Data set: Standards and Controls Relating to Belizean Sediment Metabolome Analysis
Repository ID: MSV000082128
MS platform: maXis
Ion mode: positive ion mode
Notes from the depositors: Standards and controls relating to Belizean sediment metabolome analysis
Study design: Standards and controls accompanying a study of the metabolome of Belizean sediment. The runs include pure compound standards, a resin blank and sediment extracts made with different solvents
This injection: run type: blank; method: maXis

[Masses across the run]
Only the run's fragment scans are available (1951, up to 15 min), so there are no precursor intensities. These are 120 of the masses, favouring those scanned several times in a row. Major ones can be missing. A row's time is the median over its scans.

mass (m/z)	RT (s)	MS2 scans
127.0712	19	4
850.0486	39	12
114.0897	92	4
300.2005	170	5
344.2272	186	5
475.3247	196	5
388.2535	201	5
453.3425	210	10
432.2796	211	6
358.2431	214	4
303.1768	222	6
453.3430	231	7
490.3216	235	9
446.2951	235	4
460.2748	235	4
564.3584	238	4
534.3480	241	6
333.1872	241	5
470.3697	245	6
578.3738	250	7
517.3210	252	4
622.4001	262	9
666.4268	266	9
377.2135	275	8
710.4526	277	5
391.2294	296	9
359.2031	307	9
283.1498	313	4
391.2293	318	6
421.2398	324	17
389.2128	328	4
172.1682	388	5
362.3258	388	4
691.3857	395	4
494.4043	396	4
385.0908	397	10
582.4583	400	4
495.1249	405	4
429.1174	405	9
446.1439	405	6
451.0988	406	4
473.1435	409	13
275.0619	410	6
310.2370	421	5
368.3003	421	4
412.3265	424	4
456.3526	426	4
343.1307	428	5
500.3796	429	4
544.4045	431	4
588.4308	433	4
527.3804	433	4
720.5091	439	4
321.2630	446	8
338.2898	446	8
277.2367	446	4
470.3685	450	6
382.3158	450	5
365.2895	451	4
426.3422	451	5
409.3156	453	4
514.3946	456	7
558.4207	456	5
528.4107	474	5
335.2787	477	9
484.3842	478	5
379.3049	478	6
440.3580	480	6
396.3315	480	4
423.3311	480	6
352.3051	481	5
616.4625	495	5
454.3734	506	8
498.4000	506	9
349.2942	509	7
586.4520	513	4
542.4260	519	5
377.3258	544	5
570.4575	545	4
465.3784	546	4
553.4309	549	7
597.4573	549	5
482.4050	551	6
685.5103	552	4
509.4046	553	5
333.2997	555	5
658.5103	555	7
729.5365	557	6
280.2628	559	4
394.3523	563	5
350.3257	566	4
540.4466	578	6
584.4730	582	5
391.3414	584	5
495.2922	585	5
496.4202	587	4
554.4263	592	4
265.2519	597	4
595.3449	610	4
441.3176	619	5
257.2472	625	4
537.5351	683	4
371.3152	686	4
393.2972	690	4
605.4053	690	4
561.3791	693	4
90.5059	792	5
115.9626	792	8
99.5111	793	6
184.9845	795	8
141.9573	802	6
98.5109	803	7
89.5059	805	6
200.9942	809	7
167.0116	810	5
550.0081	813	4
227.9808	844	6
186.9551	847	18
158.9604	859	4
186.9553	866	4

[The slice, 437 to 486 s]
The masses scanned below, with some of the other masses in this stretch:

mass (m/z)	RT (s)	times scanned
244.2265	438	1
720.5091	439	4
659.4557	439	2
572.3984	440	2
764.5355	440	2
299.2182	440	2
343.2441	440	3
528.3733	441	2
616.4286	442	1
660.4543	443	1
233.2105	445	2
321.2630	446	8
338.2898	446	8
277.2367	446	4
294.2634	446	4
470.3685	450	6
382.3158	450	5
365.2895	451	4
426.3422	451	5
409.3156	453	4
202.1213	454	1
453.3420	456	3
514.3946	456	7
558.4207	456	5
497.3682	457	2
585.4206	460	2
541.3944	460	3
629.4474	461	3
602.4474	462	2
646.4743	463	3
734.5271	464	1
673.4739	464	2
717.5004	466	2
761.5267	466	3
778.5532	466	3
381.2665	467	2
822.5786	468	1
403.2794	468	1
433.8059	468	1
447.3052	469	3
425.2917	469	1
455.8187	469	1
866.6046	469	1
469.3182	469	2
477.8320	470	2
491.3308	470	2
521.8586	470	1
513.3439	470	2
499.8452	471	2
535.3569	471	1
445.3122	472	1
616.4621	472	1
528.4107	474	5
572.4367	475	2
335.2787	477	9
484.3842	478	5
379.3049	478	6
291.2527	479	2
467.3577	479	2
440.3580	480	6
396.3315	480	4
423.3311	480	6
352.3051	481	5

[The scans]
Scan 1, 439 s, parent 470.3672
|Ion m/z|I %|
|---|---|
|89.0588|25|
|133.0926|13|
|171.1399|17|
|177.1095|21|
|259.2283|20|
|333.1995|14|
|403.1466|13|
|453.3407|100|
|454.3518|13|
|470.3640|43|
Low-mass fragments fit 89.0588 C4H9O2+. Possible markers: 89.0588 (polyethylene glycol unit).

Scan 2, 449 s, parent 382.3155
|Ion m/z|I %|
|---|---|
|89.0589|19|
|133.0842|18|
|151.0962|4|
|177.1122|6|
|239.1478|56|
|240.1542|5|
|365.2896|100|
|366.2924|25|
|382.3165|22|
Ion formula C19H44NO6+; adduct and structure open. This ion alone may not settle the call.

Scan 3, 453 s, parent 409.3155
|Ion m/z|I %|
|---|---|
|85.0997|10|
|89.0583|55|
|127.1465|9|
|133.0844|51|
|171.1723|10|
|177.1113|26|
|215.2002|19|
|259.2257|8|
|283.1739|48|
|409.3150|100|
Likely formula C21H44O7 ([M+H]+, ion C21H45O7+).
Assigned peaks: 85.0997 C6H13+ | 89.0583 C4H9O2+ | 127.1465 C9H19+ | 133.0844 C6H13O3+ | 171.1723 C11H23O+ | 259.2257 C15H31O3+ | 283.1739 C12H27O7+ | 409.3150 C21H45O7+ precursor
Candidates for C21H44O7 [M+H]+, with the chance of each: 0.49 CCCCCCCCCOCCOCCOCCOCCOCCOCCO | 0.51 not listed

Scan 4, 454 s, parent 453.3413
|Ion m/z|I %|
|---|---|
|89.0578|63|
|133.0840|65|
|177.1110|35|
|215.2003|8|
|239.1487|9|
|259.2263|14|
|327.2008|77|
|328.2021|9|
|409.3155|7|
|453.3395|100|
Tentative composition C23H49O8+. This ion alone may not settle the call.

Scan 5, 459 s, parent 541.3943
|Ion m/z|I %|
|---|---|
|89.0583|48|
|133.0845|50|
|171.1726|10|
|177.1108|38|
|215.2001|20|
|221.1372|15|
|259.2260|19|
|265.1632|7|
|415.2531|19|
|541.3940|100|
Tentative composition C27H57O10+. This ion alone may not settle the call.
Assigned peaks: 89.0583 C4H9O2+ | 133.0845 C6H13O3+ | 171.1726 C11H23O+ | 221.1372 C10H21O5+ | 259.2260 C15H31O3+ | 265.1632 C12H25O6+ | 541.3940 C27H57O10+ precursor

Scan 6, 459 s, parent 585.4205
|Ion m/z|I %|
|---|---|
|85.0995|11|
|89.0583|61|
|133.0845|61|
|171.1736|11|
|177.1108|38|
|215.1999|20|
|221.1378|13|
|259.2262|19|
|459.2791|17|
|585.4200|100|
Ion formula C29H61O11+; adduct and structure open. This ion alone may not settle the call.
Assigned peaks: 89.0583 C4H9O2+ | 133.0845 C6H13O3+ | 171.1736 C11H23O+ | 215.1999 C13H27O2+ | 221.1378 C10H21O5+ | 585.4200 C29H61O11+ precursor

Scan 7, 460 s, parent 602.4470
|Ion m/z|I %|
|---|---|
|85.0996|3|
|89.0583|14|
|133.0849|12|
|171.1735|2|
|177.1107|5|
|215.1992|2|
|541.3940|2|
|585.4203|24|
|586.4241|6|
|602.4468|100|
Ion formula C29H64NO11+; adduct and structure open. Class: Organooxygen compounds.
Assigned peaks: 85.0996 C6H13+ | 89.0583 C4H9O2+ | 133.0849 C6H13O3+ | 171.1735 C11H23O+ | 215.1992 C13H27O2+ | 602.4468 C29H64NO11+ precursor

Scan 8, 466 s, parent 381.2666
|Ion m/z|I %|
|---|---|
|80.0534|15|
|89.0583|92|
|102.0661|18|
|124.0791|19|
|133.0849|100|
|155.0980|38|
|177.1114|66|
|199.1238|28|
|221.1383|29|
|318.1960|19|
Low-mass fragments fit 133.0849 C6H13O3+. Possible markers: 133.0849 (polyethylene glycol unit).

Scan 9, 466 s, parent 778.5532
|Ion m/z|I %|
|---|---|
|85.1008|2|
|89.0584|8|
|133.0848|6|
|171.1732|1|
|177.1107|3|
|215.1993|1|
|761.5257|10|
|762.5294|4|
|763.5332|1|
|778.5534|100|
Low-mass fragments fit 171.1732 C11H23O+, 133.0848 C6H13O3+, 89.0584 C4H9O2+, 85.1008 C6H13+. Possible markers: 133.0848 (polyethylene glycol unit), 89.0584 (polyethylene glycol unit).

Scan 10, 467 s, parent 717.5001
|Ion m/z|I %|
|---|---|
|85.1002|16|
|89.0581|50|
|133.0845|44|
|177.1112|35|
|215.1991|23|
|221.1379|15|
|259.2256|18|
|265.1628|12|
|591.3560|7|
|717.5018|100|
Low-mass fragments fit 85.1002 C6H13+.

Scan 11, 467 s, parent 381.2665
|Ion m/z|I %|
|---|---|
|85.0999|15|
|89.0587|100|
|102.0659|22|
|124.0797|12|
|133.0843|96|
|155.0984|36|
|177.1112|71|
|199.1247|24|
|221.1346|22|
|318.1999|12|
Low-mass fragments fit 89.0587 C4H9O2+, 85.0999 C6H13+. Possible markers: 89.0587 (polyethylene glycol unit).

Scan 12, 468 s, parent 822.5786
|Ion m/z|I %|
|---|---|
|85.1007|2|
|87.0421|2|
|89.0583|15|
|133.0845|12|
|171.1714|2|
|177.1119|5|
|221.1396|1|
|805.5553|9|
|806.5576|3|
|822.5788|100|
Low-mass fragments fit 85.1007 C6H13+.

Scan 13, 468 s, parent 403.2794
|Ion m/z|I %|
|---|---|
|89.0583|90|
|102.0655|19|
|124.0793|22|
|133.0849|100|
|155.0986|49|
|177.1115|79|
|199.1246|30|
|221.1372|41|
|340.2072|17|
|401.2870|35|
Low-mass fragments fit 133.0849 C6H13O3+, 102.0655 C3H8N3O+. Possible markers: 133.0849 (polyethylene glycol unit).

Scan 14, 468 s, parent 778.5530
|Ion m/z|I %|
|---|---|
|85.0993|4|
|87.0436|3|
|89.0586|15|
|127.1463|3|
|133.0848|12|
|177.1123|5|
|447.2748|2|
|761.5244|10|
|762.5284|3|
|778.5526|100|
Neutral losses: NH3 to 761.5244. Low-mass fragments fit 133.0848 C6H13O3+, 89.0586 C4H9O2+, 87.0436 C4H7O2+. Possible markers: 133.0848 (polyethylene glycol unit), 89.0586 (polyethylene glycol unit).

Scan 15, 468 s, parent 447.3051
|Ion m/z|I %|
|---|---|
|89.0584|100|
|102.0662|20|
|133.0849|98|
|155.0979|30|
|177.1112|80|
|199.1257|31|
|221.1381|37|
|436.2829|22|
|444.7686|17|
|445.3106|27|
Ranked ion formulas (unconfirmed): C22H43N2O7+, score 0.09. Low-mass fragments fit 133.0849 C6H13O3+, 89.0584 C4H9O2+. Possible markers: 133.0849 (polyethylene glycol unit), 89.0584 (polyethylene glycol unit).

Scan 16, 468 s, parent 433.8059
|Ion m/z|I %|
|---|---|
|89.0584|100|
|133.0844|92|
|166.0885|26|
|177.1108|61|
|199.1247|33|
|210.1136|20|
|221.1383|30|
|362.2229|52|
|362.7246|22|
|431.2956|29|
No confident match or formula.

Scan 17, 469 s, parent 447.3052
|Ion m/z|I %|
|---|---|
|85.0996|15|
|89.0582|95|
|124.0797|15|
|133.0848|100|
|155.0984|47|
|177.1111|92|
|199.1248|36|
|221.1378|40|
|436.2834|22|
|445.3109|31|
Low-mass fragments fit 133.0848 C6H13O3+. Possible markers: 133.0848 (polyethylene glycol unit).

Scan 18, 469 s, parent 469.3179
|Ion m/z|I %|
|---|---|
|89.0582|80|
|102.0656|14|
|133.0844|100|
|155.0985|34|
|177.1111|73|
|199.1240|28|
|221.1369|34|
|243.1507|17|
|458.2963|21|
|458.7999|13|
Low-mass fragments fit 102.0656 C3H8N3O+.

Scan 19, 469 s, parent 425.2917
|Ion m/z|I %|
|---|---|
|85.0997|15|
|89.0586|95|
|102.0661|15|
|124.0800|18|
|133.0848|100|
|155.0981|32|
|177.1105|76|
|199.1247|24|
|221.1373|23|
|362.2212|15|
Tentative composition C21H45O6S+.
Assigned peaks: 85.0997 C6H13+

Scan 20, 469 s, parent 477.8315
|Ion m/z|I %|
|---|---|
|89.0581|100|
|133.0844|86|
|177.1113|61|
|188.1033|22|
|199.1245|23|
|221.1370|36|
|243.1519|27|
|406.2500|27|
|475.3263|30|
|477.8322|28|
No confident match or formula.

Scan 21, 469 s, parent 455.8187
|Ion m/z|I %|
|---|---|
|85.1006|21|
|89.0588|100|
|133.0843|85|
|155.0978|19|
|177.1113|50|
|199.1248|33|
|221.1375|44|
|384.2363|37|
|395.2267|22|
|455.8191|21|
Low-mass fragments fit 89.0588 C4H9O2+, 85.1006 C6H13+. Possible markers: 89.0588 (polyethylene glycol unit).

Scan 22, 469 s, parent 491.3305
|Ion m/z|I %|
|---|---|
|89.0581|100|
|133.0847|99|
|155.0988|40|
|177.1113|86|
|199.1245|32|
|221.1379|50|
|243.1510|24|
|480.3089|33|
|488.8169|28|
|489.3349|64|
Low-mass fragments fit 133.0847 C6H13O3+. Possible markers: 133.0847 (polyethylene glycol unit).

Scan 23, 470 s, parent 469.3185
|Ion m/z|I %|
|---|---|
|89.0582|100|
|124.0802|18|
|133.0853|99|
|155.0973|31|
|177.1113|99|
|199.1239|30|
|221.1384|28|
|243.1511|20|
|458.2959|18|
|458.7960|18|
Low-mass fragments fit 133.0853 C6H13O3+. Possible markers: 133.0853 (polyethylene glycol unit).

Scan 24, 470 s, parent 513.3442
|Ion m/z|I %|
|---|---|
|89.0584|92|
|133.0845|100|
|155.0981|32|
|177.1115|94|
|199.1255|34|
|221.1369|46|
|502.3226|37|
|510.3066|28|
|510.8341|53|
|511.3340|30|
Low-mass fragments fit 89.0584 C4H9O2+. Possible markers: 89.0584 (polyethylene glycol unit).

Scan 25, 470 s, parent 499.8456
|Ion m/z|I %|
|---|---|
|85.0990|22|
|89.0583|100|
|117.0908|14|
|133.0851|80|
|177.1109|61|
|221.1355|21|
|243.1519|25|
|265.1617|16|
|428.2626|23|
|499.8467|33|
Low-mass fragments fit 133.0851 C6H13O3+, 117.0908 C6H13O2+. Possible markers: 133.0851 (polyethylene glycol unit).

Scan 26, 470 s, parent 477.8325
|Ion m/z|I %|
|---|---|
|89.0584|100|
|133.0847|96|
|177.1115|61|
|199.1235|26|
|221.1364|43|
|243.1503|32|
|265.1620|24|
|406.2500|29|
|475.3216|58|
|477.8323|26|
Low-mass fragments fit 89.0584 C4H9O2+. Possible markers: 89.0584 (polyethylene glycol unit).

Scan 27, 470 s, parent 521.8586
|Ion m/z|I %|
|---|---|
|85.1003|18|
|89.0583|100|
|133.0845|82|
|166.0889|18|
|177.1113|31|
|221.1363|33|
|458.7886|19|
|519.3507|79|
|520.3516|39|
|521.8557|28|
Low-mass fragments fit 85.1003 C6H13+.

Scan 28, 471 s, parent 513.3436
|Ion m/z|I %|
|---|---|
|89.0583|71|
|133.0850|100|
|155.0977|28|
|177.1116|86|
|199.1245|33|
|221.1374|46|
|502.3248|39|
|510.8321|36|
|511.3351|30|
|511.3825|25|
Low-mass fragments fit 133.0850 C6H13O3+. Possible markers: 133.0850 (polyethylene glycol unit).

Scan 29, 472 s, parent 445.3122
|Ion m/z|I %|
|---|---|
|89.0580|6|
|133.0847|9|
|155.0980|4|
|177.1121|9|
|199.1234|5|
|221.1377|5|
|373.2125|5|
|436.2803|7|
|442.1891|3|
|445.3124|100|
Tentative composition C22H46NaO7+. This ion alone may not settle the call.

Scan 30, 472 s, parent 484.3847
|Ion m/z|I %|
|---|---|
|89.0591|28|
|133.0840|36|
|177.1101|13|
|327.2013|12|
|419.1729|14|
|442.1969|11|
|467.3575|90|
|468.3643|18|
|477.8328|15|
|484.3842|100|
Ranked ion formulas (unconfirmed): C23H55N3O5P+, score 0.20. Neutral losses: NH3 to 467.3575. Low-mass fragments fit 89.0591 C4H9O2+. Possible markers: 89.0591 (polyethylene glycol unit).

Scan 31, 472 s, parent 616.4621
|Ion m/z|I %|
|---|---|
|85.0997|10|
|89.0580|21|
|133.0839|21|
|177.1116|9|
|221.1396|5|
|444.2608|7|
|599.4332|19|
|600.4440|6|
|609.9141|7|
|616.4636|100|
Neutral losses: NH3 to 599.4332.

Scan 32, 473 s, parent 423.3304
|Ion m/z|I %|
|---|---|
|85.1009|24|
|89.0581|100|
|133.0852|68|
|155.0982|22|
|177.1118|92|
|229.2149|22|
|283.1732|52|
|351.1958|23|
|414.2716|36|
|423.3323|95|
Low-mass fragments fit 133.0852 C6H13O3+, 85.1009 C6H13+. Possible markers: 133.0852 (polyethylene glycol unit).

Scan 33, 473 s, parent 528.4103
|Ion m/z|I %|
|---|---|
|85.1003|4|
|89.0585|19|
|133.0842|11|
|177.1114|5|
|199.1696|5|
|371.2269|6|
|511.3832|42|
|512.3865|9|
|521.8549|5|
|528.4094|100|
Ion formula C26H58NO9+; adduct and structure open. This scan alone may not settle the call.

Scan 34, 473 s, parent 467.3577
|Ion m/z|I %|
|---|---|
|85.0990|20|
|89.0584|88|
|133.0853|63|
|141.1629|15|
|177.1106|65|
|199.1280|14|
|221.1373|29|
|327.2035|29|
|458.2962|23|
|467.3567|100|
Likely formula C24H50O8 ([M+H]+, ion C24H51O8+). This scan alone may not settle the call.
Assigned peaks: 89.0584 C4H9O2+ | 133.0853 C6H13O3+ | 141.1629 C10H21+ | 221.1373 C10H21O5+ | 467.3567 C24H51O8+ precursor

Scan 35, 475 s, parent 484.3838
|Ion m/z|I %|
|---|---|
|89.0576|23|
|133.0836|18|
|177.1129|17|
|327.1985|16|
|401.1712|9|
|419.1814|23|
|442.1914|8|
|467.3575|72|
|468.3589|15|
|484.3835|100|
Elutes with scan 34, and the two masses fit one molecule, C24H50O8, as [M+H]+ there and [M+NH4]+ here. That would make the ion C24H54NO8+.

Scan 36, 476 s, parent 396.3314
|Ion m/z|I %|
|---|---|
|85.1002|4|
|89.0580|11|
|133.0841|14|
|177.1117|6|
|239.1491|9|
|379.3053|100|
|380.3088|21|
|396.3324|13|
Tentative composition C20H46NO6+. This ion alone may not settle the call.

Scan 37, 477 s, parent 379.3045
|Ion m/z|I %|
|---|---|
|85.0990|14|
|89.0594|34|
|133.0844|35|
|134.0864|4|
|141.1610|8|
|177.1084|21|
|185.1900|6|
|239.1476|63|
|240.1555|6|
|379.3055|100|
Ranked ion formulas (unconfirmed): C20H43O6+, score 0.60. If right, neutral C20H42O6, [M+H]+. If C20H43O6+: peaks explained: 239.1476 C10H23O6+, 133.0844 C6H13O3+, 89.0594 C4H9O2+.

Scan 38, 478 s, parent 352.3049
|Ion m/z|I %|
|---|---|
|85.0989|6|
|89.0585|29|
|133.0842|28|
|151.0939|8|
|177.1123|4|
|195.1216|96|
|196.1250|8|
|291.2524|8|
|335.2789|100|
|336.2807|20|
Ion formula C18H42NO5+; adduct and structure open. This ion alone may not settle the call.
Assigned peaks: 195.1216 C8H19O5+

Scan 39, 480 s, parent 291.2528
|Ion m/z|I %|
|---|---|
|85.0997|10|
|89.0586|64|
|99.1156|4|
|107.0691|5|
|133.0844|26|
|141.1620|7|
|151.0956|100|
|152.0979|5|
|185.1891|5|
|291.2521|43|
Likely formula C16H34O4 ([M+H]+, ion C16H35O4+). Class: Organooxygen compounds.
Assigned peaks: 85.0997 C6H13+ | 99.1156 C7H15+ | 107.0691 C4H11O3+ | 141.1620 C10H21+ | 151.0956 C6H15O4+ | 185.1891 C12H25O+ | 291.2521 C16H35O4+ precursor

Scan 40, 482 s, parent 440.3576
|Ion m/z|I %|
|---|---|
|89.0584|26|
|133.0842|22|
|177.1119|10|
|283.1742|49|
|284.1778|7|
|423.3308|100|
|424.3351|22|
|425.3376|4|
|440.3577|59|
Ion formula C22H50NO7+; adduct and structure open. This ion alone may not settle the call.

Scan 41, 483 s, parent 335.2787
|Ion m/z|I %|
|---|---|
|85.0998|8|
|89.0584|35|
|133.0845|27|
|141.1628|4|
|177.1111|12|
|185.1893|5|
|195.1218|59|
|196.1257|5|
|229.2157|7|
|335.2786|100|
Ion formula C18H39O5+; adduct and structure open.
Assigned peaks: 85.0998 C6H13+ | 141.1628 C10H21+ | 185.1893 C12H25O+ | 195.1218 C8H19O5+ | 335.2786 C18H39O5+ precursor

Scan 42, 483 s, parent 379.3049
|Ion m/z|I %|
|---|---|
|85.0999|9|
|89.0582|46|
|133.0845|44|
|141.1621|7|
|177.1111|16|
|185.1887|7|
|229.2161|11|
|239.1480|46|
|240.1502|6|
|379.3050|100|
Ion formula C20H43O6+; adduct and structure open.
Assigned peaks: 85.0999 C6H13+ | 89.0582 C4H9O2+ | 133.0845 C6H13O3+ | 141.1621 C10H21+ | 185.1887 C12H25O+ | 239.1480 C10H23O6+ | 379.3050 C20H43O6+ precursor

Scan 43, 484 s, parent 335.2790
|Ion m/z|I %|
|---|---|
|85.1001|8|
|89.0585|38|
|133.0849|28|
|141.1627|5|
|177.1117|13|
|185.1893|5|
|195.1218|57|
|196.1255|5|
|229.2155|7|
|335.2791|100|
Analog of Tetraethyleneglycol monobutyl ether (CCCCOCCOCCOCCOCCO); mass difference +84.0939, +C6H12. Formula C18H38O5, [M+H]+. The link is tentative.
Assigned peaks: 141.1627 C10H21+ | 185.1893 C12H25O+ | 195.1218 C8H19O5+ | 229.2155 C14H29O2+ | 335.2791 C18H39O5+ precursor

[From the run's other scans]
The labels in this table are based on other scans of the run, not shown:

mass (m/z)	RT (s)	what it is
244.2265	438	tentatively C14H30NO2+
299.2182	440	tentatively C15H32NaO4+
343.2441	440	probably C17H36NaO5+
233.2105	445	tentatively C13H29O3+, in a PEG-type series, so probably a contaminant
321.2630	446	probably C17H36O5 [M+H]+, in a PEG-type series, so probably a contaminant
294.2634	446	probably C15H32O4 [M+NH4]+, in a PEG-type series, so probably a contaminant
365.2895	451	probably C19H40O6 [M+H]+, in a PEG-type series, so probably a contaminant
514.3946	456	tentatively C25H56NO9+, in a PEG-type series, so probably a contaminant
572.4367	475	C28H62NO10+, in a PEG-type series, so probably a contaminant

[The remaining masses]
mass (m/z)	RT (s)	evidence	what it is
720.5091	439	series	probably a PEG-type polymer or detergent, one of a series 44.026 Da apart in neutral mass
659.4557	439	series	probably a PEG-type polymer or detergent, one of a series 44.026 Da apart in neutral mass
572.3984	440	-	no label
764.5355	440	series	probably a PEG-type polymer or detergent, one of a series 44.026 Da apart in neutral mass
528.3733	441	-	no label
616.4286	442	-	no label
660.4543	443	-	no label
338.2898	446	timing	probably [M+NH4]+ of the molecule that gives 321.2630 (C17H36O5), in a PEG-type series, so probably a contaminant
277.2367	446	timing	probably [M+H]+ of the molecule that gives 294.2634 (C15H32O4), in a PEG-type series, so probably a contaminant
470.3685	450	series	probably a PEG-type polymer or detergent, one of a series 44.026 Da apart in neutral mass
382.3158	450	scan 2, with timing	probably [M+NH4]+ of the molecule that gives 365.2895 (C19H40O6), in a PEG-type series, so probably a contaminant
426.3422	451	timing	probably [M+NH4]+ of the molecule that gives 409.3156 (C21H44O7), in a PEG-type series, so probably a contaminant
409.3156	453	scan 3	probably C21H44O7 [M+H]+, in a PEG-type series, so probably a contaminant
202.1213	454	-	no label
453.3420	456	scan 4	tentatively C23H49O8+, in a PEG-type series, so probably a contaminant
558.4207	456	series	probably a PEG-type polymer or detergent, one of a series 44.026 Da apart in neutral mass
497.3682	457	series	probably a PEG-type polymer or detergent, one of a series 44.026 Da apart in neutral mass
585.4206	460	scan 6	probably C29H61O11+, in a PEG-type series, so probably a contaminant
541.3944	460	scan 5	tentatively C27H57O10+, in a PEG-type series, so probably a contaminant
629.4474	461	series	probably a PEG-type polymer or detergent, one of a series 44.026 Da apart in neutral mass
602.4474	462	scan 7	C29H64NO11+, in a PEG-type series, so probably a contaminant
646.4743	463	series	probably a PEG-type polymer or detergent, one of a series 44.026 Da apart in neutral mass
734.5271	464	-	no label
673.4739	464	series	probably a PEG-type polymer or detergent, one of a series 44.026 Da apart in neutral mass
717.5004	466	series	probably a PEG-type polymer or detergent, one of a series 44.026 Da apart in neutral mass
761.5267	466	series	probably a PEG-type polymer or detergent, one of a series 44.026 Da apart in neutral mass
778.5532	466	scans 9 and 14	no label
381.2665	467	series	probably a PEG-type polymer or detergent, one of a series 44.026 Da apart in neutral mass
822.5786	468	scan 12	no label
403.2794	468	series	probably a PEG-type polymer or detergent, one of a series 44.026 Da apart in neutral mass
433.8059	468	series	probably a PEG-type polymer or detergent, one of a series 44.026 Da apart in neutral mass
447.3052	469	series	probably a PEG-type polymer or detergent, one of a series 44.026 Da apart in neutral mass
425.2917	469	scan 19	tentatively C21H45O6S+, in a PEG-type series, so probably a contaminant
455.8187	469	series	probably a PEG-type polymer or detergent, one of a series 44.026 Da apart in neutral mass
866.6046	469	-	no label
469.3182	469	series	probably a PEG-type polymer or detergent, one of a series 44.026 Da apart in neutral mass
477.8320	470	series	probably a PEG-type polymer or detergent, one of a series 44.026 Da apart in neutral mass
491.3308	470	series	probably a PEG-type polymer or detergent, one of a series 44.026 Da apart in neutral mass
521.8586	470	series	probably a PEG-type polymer or detergent, one of a series 44.026 Da apart in neutral mass
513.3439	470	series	probably a PEG-type polymer or detergent, one of a series 44.026 Da apart in neutral mass
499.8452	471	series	probably a PEG-type polymer or detergent, one of a series 44.026 Da apart in neutral mass
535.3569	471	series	probably a PEG-type polymer or detergent, one of a series 44.026 Da apart in neutral mass
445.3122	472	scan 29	tentatively C22H46NaO7+
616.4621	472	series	probably a PEG-type polymer or detergent, one of a series 44.026 Da apart in neutral mass
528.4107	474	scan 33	probably C26H58NO9+, in a PEG-type series, so probably a contaminant
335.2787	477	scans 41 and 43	probably C18H38O5 [M+H]+, in a PEG-type series, so probably a contaminant
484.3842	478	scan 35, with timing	probably [M+NH4]+ of the molecule that gives 467.3577 (C24H50O8), in a PEG-type series, so probably a contaminant
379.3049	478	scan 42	C20H43O6+, in a PEG-type series, so probably a contaminant
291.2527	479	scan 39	probably C16H34O4 [M+H]+, in a PEG-type series, so probably a contaminant
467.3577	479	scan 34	probably C24H50O8 [M+H]+, in a PEG-type series, so probably a contaminant
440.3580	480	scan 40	probably C22H50NO7+, in a PEG-type series, so probably a contaminant
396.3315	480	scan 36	tentatively C20H46NO6+, in a PEG-type series, so probably a contaminant
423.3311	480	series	probably a PEG-type polymer or detergent, one of a series 44.026 Da apart in neutral mass
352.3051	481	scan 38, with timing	probably [M+NH4]+ of the molecule that gives 335.2787 (C18H38O5), in a PEG-type series, so probably a contaminant

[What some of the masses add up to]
- At 446 s, 2 masses probably come from one molecule, C17H36O5, in a PEG-type series, so probably a contaminant: 321.2630 [M+H]+ and 338.2898 [M+NH4]+.
- At 446 s, 2 masses probably come from one molecule, C15H32O4, in a PEG-type series, so probably a contaminant: 294.2634 [M+NH4]+ and 277.2367 [M+H]+.
- At 451 s, 2 masses probably come from one molecule, C19H40O6, in a PEG-type series, so probably a contaminant: 365.2895 [M+H]+ and 382.3158 [M+NH4]+.
- At 453 s, 2 masses probably come from one molecule, C21H44O7, in a PEG-type series, so probably a contaminant: 409.3156 [M+H]+ and 426.3422 [M+NH4]+.
- At 477 s, 2 masses probably come from one molecule, C18H38O5, in a PEG-type series, so probably a contaminant: 335.2787 [M+H]+ and 352.3051 [M+NH4]+.
- At 479 s, 2 masses probably come from one molecule, C24H50O8, in a PEG-type series, so probably a contaminant: 467.3577 [M+H]+ and 484.3842 [M+NH4]+.